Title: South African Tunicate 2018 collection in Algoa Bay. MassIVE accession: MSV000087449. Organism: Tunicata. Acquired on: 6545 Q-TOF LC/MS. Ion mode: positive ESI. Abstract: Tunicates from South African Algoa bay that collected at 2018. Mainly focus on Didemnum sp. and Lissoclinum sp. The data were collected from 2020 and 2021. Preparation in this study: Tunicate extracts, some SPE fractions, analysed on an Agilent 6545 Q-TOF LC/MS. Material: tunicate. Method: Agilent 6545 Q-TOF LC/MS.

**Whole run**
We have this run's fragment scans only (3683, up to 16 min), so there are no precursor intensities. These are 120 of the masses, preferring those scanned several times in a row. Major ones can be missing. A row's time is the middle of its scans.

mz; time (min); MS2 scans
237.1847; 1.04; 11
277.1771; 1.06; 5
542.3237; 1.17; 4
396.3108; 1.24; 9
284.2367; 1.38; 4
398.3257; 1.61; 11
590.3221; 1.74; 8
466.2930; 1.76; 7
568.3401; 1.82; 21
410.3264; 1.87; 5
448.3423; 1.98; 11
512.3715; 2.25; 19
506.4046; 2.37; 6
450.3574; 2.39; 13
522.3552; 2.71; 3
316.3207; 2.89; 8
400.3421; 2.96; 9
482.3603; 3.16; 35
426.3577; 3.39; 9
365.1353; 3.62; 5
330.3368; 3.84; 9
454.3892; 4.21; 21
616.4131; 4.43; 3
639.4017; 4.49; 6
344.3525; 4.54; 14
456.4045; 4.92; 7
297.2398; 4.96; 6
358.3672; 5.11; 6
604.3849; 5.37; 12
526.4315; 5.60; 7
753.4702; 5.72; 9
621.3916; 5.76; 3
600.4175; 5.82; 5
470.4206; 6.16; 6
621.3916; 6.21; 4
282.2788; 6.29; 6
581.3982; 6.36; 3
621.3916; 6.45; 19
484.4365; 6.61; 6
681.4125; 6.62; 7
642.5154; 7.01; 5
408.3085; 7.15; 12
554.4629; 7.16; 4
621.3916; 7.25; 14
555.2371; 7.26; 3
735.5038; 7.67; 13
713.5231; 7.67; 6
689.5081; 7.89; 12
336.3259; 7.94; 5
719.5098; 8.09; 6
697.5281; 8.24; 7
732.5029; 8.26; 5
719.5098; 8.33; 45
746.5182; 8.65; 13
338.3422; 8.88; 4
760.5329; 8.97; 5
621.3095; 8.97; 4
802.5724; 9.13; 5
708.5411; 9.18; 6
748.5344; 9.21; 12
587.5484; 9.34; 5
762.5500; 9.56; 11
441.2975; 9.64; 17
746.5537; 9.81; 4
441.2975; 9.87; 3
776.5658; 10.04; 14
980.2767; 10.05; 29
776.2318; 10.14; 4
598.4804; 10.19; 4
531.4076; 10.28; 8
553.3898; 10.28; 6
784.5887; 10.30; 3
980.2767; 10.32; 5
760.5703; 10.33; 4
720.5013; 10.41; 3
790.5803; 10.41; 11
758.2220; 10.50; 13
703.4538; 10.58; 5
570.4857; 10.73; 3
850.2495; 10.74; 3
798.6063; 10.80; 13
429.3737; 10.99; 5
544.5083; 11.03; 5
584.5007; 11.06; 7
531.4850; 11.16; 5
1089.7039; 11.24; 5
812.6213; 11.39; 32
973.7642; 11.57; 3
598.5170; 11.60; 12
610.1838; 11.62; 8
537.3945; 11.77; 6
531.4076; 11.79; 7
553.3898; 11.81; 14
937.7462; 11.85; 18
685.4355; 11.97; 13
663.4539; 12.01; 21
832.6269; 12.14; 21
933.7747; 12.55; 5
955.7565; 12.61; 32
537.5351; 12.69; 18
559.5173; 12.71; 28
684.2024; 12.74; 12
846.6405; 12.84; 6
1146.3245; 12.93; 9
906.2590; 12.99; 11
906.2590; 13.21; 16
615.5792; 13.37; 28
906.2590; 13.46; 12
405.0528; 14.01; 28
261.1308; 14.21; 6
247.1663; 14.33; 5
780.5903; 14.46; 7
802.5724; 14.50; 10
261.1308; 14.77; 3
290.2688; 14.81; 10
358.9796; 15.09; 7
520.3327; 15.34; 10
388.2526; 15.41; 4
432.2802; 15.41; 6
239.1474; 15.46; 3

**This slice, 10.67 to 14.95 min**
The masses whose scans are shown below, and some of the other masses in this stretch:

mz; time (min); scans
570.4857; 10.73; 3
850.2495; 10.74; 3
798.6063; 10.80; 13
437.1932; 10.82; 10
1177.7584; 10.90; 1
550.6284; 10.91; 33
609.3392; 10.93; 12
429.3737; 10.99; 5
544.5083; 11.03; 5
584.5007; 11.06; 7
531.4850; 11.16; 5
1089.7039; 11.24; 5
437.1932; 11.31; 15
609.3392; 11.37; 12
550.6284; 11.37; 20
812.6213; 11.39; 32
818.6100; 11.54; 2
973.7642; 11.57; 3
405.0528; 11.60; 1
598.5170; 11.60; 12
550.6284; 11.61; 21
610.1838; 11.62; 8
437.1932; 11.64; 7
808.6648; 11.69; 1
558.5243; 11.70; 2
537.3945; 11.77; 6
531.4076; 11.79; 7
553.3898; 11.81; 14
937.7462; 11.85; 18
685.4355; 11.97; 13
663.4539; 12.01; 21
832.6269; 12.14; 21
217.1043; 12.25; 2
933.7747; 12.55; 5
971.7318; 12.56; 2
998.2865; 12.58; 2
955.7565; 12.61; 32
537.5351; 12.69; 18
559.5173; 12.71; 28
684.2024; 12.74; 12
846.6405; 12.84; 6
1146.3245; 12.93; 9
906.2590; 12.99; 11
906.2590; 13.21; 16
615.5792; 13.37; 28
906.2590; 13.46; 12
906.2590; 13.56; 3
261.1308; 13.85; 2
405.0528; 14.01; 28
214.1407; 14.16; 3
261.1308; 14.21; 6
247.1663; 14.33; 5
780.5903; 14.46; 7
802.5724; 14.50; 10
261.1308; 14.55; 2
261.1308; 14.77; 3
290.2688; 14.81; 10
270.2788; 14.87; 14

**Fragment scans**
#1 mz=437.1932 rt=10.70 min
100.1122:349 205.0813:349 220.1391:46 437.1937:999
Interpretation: Ion formula probably C24H30NaO6+. A better scan would help confirm this.

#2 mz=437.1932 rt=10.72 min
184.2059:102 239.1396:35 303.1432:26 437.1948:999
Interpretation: Ion formula probably C24H30NaO6+. A better scan would help confirm this.

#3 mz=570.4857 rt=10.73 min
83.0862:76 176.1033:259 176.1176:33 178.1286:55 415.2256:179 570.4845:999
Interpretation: Ion formula probably C35H65NNaO3+. This ion alone may not settle the call.

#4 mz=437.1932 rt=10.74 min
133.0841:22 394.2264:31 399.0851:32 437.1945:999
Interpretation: Ion formula probably C24H30NaO6+. A better scan would help confirm this.

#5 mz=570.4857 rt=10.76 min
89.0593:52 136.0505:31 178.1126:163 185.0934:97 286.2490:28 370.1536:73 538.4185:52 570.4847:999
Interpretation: Ion formula probably C35H65NNaO3+. This ion alone may not settle the call.

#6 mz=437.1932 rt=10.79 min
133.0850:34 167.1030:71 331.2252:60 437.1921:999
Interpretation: Ion formula probably C24H30NaO6+. A better scan would help confirm this.

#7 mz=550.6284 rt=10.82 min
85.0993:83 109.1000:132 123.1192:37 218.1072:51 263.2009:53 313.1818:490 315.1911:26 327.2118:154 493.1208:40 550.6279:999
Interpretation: Ion formula probably C38H80N+.

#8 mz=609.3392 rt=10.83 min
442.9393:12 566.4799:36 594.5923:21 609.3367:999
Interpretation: Ion formula probably C34H50NaO8+. A better scan would help confirm this.

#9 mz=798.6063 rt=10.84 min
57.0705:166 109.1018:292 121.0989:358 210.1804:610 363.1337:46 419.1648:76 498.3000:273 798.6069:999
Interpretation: Fragments with one fitting formula: 109.1018 C8H13+, 57.0705 C4H9+. Formula: undetermined. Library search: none.

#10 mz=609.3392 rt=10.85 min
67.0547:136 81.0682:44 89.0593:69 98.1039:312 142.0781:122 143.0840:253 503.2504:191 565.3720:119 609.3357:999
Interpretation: Ion formula probably C34H50NaO8+.
Fragment ions:
  67.0547 C5H7+
  142.0781 C11H10+•
  609.3357 C34H50NaO8+ precursor
Structure candidates for C34H50O8 [M+Na]+, most likely first:
  C=CC(=C)CCC1(C)C(C)CC(OC(=O)CCCCCCCCC)C23C(=CC(=O)CC12)C(OC(C)=O)OC3OC(C)=O: 0.22
  C=C(C)C1CC(OC(=O)OC)C2(C)C3=CCC(C4COC(C=C(C)C)C4)C3(C)CCC2C1(C)C(CC(=O)O)OC(C)=O: 0.08
  something else: 0.70

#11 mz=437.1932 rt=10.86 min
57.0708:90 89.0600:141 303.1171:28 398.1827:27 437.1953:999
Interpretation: Ion formula probably C24H30NaO6+.
Fragment ions:
  57.0708 C4H9+
  437.1953 C24H30NaO6+ precursor

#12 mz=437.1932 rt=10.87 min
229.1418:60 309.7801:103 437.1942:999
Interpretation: Ion formula probably C24H30NaO6+. A better scan would help confirm this.

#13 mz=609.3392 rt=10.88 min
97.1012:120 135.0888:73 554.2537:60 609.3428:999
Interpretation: Ion formula probably C34H50NaO8+. A better scan would help confirm this.

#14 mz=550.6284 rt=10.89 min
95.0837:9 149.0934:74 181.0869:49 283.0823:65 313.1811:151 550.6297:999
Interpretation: Ion formula probably C38H80N+.

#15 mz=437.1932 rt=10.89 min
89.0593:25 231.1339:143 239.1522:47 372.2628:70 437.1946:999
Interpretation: Ion formula probably C24H30NaO6+. A better scan would help confirm this.

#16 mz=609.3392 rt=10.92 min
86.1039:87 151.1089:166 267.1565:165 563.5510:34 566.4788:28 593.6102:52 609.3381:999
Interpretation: Ion formula probably C34H50NaO8+. A better scan would help confirm this.
Fragment ions:
  151.1089 C8H16NaO+
  267.1565 C13H24NaO4+
  609.3381 C34H50NaO8+ precursor

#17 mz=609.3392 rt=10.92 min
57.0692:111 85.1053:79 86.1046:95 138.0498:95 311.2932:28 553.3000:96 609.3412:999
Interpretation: Ion formula probably C34H50NaO8+. A better scan would help confirm this.

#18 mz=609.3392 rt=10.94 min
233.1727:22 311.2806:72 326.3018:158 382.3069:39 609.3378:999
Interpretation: Ion formula probably C34H50NaO8+. A better scan would help confirm this.

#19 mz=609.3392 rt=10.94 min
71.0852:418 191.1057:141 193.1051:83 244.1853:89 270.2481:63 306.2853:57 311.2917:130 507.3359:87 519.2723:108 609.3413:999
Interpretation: Ion formula probably C34H50NaO8+. A better scan would help confirm this.
Fragment ions:
  71.0852 C5H11+
  191.1057 C12H15O2+
  609.3413 C34H50NaO8+ precursor

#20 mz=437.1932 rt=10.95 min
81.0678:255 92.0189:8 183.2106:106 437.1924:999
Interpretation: Ion formula probably C24H30NaO6+.

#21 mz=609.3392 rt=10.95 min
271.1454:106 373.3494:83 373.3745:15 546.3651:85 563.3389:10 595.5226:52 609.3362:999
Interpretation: Ion formula probably C34H50NaO8+. A better scan would help confirm this.

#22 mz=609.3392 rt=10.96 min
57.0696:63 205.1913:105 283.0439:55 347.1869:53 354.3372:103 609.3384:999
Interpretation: Ion formula probably C34H50NaO8+. A better scan would help confirm this.

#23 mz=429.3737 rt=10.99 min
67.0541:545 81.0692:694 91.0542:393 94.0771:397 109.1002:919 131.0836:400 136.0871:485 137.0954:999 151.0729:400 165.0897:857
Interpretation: The ion is C29H49O2+.
Fragment ions:
  67.0541 C5H7+
  81.0692 C6H9+
  91.0542 C7H7+
  109.1002 C8H13+
  137.0954 C9H13O+

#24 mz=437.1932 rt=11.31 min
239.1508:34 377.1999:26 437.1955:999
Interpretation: Ion formula probably C24H30NaO6+. A better scan would help confirm this.

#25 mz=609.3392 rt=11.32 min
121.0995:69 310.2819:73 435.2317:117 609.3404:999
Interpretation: Ion formula probably C34H50NaO8+. A better scan would help confirm this.

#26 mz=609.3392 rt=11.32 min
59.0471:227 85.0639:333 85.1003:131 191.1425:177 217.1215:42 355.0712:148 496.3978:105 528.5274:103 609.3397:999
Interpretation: Ion formula probably C34H50NaO8+. A better scan would help confirm this.
Fragment ions:
  85.0639 C5H9O+
  85.1003 C6H13+
  191.1425 C13H19O+
  217.1215 C14H17O2+
  609.3397 C34H50NaO8+ precursor

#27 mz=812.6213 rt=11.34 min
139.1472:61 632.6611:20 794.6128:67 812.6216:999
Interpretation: C44H87NNaO10+; most likely C44H87NO10 as [M+Na]+. No structure assigned. A better scan would help confirm this.
Fragment ions:
  139.1472 C10H19+
  794.6128 C44H85NNaO9+ loss of H2O
  812.6216 C44H87NNaO10+ precursor

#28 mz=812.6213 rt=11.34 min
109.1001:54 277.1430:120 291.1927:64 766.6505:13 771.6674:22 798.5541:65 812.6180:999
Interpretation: C44H87NNaO10+; most likely C44H87NO10 as [M+Na]+. No structure assigned. A better scan would help confirm this.
Fragment ions:
  277.1430 C16H21O4+
  291.1927 C16H28NaO3+
  812.6180 C44H87NNaO10+ precursor

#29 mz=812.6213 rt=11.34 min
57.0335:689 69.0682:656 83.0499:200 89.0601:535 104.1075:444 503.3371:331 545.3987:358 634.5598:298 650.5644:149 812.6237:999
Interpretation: A weak lead: HexCer 38:0;O4, C44H87NO10, [M+Na]+. A better scan would help confirm this.
Fragment ions:
  57.0335 C3H5O+
  83.0499 C5H7O+
  104.1075 C5H14NO+
  634.5598 C36H76NO7+
  812.6237 C44H87NNaO10+ precursor

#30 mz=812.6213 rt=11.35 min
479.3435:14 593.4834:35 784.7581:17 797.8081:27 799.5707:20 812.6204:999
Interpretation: Ion formula probably C44H87NNaO10+. A better scan would help confirm this.

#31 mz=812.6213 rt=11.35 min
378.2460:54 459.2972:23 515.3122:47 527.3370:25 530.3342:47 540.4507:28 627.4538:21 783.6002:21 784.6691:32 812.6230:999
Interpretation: Ion formula probably C44H87NNaO10+. A better scan would help confirm this.

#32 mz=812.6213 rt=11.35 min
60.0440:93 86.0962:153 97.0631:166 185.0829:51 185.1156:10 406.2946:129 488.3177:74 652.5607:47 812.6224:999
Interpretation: Ion formula probably C44H87NNaO10+. A better scan would help confirm this.
Fragment ions:
  60.0440 C2H6NO+
  86.0962 C5H12N+
  97.0631 C4H10NaO+
  185.0829 C12H11NO+•
  185.1156 C8H18NaO3+
  488.3177 C23H47NNaO8+
  812.6224 C44H87NNaO10+ precursor

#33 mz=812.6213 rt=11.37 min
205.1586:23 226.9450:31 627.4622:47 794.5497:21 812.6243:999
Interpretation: Ion formula probably C44H87NNaO10+. A better scan would help confirm this.

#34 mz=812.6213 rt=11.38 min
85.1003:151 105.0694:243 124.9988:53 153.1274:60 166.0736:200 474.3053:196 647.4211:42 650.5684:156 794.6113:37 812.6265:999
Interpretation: A weak lead: HexCer 38:0;O4, C44H87NO10, [M+Na]+.
Fragment ions:
  85.1003 C6H13+
  105.0694 C8H9+
  153.1274 C10H17O+
  650.5684 C38H77NNaO5+
  794.6113 C44H85NNaO9+ loss of H2O
  812.6265 C44H87NNaO10+ precursor

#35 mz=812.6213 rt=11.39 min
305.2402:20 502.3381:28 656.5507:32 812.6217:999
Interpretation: Ion formula probably C44H87NNaO10+. A better scan would help confirm this.

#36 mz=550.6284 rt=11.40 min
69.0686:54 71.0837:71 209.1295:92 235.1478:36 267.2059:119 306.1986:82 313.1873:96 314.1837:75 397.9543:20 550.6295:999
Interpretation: Ion formula probably C38H80N+.

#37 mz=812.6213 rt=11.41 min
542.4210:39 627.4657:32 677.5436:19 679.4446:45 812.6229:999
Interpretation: Ion formula probably C44H87NNaO10+. A better scan would help confirm this.

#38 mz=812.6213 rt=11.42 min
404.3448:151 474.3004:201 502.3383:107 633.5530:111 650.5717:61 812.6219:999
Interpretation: Ion formula probably C44H87NNaO10+. A better scan would help confirm this.
Fragment ions:
  404.3448 C30H44+•
  502.3383 C26H48NO8+
  812.6219 C44H87NNaO10+ precursor

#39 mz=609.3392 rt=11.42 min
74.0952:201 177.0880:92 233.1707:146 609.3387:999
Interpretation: Ion formula probably C34H50NaO8+. A better scan would help confirm this.

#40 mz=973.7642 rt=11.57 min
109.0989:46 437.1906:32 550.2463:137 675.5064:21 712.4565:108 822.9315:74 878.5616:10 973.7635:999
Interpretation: Ion formula probably C57H106NaO10+. This ion alone may not settle the call.

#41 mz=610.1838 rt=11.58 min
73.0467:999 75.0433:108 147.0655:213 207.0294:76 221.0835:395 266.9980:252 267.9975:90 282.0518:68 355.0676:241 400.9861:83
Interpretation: Likely siloxane background ion.

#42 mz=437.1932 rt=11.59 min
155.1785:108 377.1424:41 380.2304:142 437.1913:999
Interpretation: Ion formula probably C24H30NaO6+. A better scan would help confirm this.

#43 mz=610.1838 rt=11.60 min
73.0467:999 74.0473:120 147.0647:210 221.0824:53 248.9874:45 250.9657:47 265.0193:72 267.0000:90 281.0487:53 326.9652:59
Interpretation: Likely siloxane background ion.

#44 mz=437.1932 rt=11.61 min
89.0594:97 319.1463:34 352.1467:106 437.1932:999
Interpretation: Ion formula probably C24H30NaO6+.

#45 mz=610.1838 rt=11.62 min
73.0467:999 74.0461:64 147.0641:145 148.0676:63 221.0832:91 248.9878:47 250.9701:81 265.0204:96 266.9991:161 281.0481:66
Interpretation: Likely siloxane background ion.

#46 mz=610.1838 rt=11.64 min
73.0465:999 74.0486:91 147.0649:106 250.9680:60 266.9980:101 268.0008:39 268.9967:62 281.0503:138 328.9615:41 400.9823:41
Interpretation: Likely siloxane background ion.

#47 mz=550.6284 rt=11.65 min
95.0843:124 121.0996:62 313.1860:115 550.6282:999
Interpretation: Ion formula probably C38H80N+.

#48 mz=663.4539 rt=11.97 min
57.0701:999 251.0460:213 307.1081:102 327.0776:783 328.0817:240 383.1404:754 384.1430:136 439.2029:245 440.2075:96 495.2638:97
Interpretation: C42H64O4P+; most likely C42H63O4P as [M+H]+. No structure assigned. Likely class: Organic phosphoric acids and derivatives.
Fragment ions:
  57.0701 C4H9+
  251.0460 C12H12O4P+
  307.1081 C16H20O4P+
  327.0776 C18H16O4P+
  383.1404 C22H24O4P+
  439.2029 C26H32O4P+
  495.2638 C30H40O4P+
Structure candidates for C42H63O4P [M+H]+, most likely first:
  Tris(2,4-di-tert-butylphenyl)phosphate, CC(C)(C)c1ccc(OP(=O)(Oc2ccc(C(C)(C)C)cc2C(C)(C)C)Oc2ccc(C(C)(C)C)cc2C(C)(C)C)c(C(C)(C)C)c1: 0.47
  tris[2-(2,4,4-trimethylpentan-2-yl)phenyl] phosphate, CC(C)(C)CC(C)(C)c1ccccc1OP(=O)(Oc1ccccc1C(C)(C)CC(C)(C)C)Oc1ccccc1C(C)(C)CC(C)(C)C: 0.05
  something else: 0.48

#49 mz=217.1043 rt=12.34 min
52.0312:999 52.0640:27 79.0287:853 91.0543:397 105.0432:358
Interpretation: Fragments with one fitting formula: 91.0543 C7H7+, 79.0287 C4H3N2+. Formula: undetermined. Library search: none.

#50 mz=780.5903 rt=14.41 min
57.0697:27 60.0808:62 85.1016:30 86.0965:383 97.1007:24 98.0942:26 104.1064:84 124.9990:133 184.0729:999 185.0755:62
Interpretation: The ion is C45H83NO7P+. Likely class: Glycerophospholipids.
Fragment ions:
  60.0808 C3H10N+
  86.0965 C5H12N+
  104.1064 C5H14NO+
  124.9990 C2H6O4P+
  184.0729 C5H15NO4P+

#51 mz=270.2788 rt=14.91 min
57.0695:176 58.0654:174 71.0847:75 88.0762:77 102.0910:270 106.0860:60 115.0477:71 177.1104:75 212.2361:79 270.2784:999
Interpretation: The ion is C17H36NO+.
Fragment ions:
  57.0695 C4H9+
  58.0654 C3H8N+
  71.0847 C5H11+
  88.0762 C4H10NO+
  102.0910 C5H12NO+
  212.2361 C14H30N+ loss of C3H6O
  270.2784 C17H36NO+ precursor

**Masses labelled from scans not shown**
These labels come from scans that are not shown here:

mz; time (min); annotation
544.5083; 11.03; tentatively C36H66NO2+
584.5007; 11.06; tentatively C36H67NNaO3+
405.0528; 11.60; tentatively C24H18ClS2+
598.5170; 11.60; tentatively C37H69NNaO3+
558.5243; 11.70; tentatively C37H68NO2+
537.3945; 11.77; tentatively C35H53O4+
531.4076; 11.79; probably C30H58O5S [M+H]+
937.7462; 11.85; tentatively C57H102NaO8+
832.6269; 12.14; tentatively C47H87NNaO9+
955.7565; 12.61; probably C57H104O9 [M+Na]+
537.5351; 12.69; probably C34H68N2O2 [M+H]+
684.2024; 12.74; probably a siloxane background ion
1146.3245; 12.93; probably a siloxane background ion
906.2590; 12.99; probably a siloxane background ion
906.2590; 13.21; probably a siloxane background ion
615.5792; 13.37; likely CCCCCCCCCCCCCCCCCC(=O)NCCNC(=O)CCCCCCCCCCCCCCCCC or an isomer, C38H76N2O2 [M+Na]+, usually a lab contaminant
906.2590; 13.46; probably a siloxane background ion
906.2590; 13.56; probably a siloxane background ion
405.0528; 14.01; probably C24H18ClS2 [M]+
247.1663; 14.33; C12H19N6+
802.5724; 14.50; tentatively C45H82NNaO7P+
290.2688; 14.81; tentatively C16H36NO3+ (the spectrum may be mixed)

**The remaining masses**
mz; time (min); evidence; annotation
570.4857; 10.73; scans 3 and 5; tentatively C35H65NNaO3+
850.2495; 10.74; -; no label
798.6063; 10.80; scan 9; no label
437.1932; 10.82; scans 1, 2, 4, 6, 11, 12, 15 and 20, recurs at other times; tentatively C24H30NaO6+ (perhaps background, or a peak's tail)
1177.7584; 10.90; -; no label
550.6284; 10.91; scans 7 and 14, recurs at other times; tentatively C38H80N+ (perhaps background, or a peak's tail)
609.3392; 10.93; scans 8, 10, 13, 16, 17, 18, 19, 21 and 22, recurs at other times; tentatively C34H50NaO8+ (perhaps background, or a peak's tail)
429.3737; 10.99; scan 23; C29H49O2+
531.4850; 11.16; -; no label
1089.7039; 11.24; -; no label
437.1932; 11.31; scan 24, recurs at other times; tentatively C24H30NaO6+ (perhaps background, or a peak's tail)
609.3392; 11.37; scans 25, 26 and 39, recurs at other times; tentatively C34H50NaO8+ (perhaps background, or a peak's tail)
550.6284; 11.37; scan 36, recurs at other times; tentatively C38H80N+ (perhaps background, or a peak's tail)
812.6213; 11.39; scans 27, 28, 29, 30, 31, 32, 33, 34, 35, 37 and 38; tentatively HexCer 38:0;O4, C44H87NO10 [M+Na]+
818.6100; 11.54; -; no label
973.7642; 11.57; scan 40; tentatively C57H106NaO10+
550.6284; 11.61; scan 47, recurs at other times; tentatively C38H80N+ (perhaps background, or a peak's tail)
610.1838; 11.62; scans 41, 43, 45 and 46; probably a siloxane background ion
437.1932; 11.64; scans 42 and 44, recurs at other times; tentatively C24H30NaO6+ (perhaps background, or a peak's tail)
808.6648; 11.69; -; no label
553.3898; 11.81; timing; probably [M+Na]+ of the molecule that gives 531.4076 (C30H58O5S)
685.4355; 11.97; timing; probably [M+Na]+ of the molecule that gives 663.4539 (C42H63O4P)
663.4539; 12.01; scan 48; probably C42H63O4P [M+H]+
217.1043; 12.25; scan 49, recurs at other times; no label (perhaps background, or a peak's tail)
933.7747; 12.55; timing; probably [M+H]+ of the molecule that gives 955.7565 (C57H104O9)
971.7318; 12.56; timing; probably [M+K]+ of the molecule that gives 955.7565 (C57H104O9)
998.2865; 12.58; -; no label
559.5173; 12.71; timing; probably [M+Na]+ of the molecule that gives 537.5351 (C34H68N2O2)
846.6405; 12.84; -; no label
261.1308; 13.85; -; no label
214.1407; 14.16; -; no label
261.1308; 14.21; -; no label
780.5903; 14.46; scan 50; C45H83NO7P+
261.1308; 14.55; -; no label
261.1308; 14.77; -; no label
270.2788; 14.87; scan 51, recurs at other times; C17H36NO+ (perhaps background, or a peak's tail)

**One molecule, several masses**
- At 11.79 min, 2 masses probably come from one molecule, C30H58O5S: 531.4076 [M+H]+ and 553.3898 [M+Na]+.
- At 12.01 min, 2 masses probably come from one molecule, C42H63O4P: 663.4539 [M+H]+ and 685.4355 [M+Na]+.
- At 12.61 min, 3 masses probably come from one molecule, C57H104O9: 955.7565 [M+Na]+, 933.7747 [M+H]+ and 971.7318 [M+K]+.
- At 12.69 min, 2 masses probably come from one molecule, C34H68N2O2: 537.5351 [M+H]+ and 559.5173 [M+Na]+.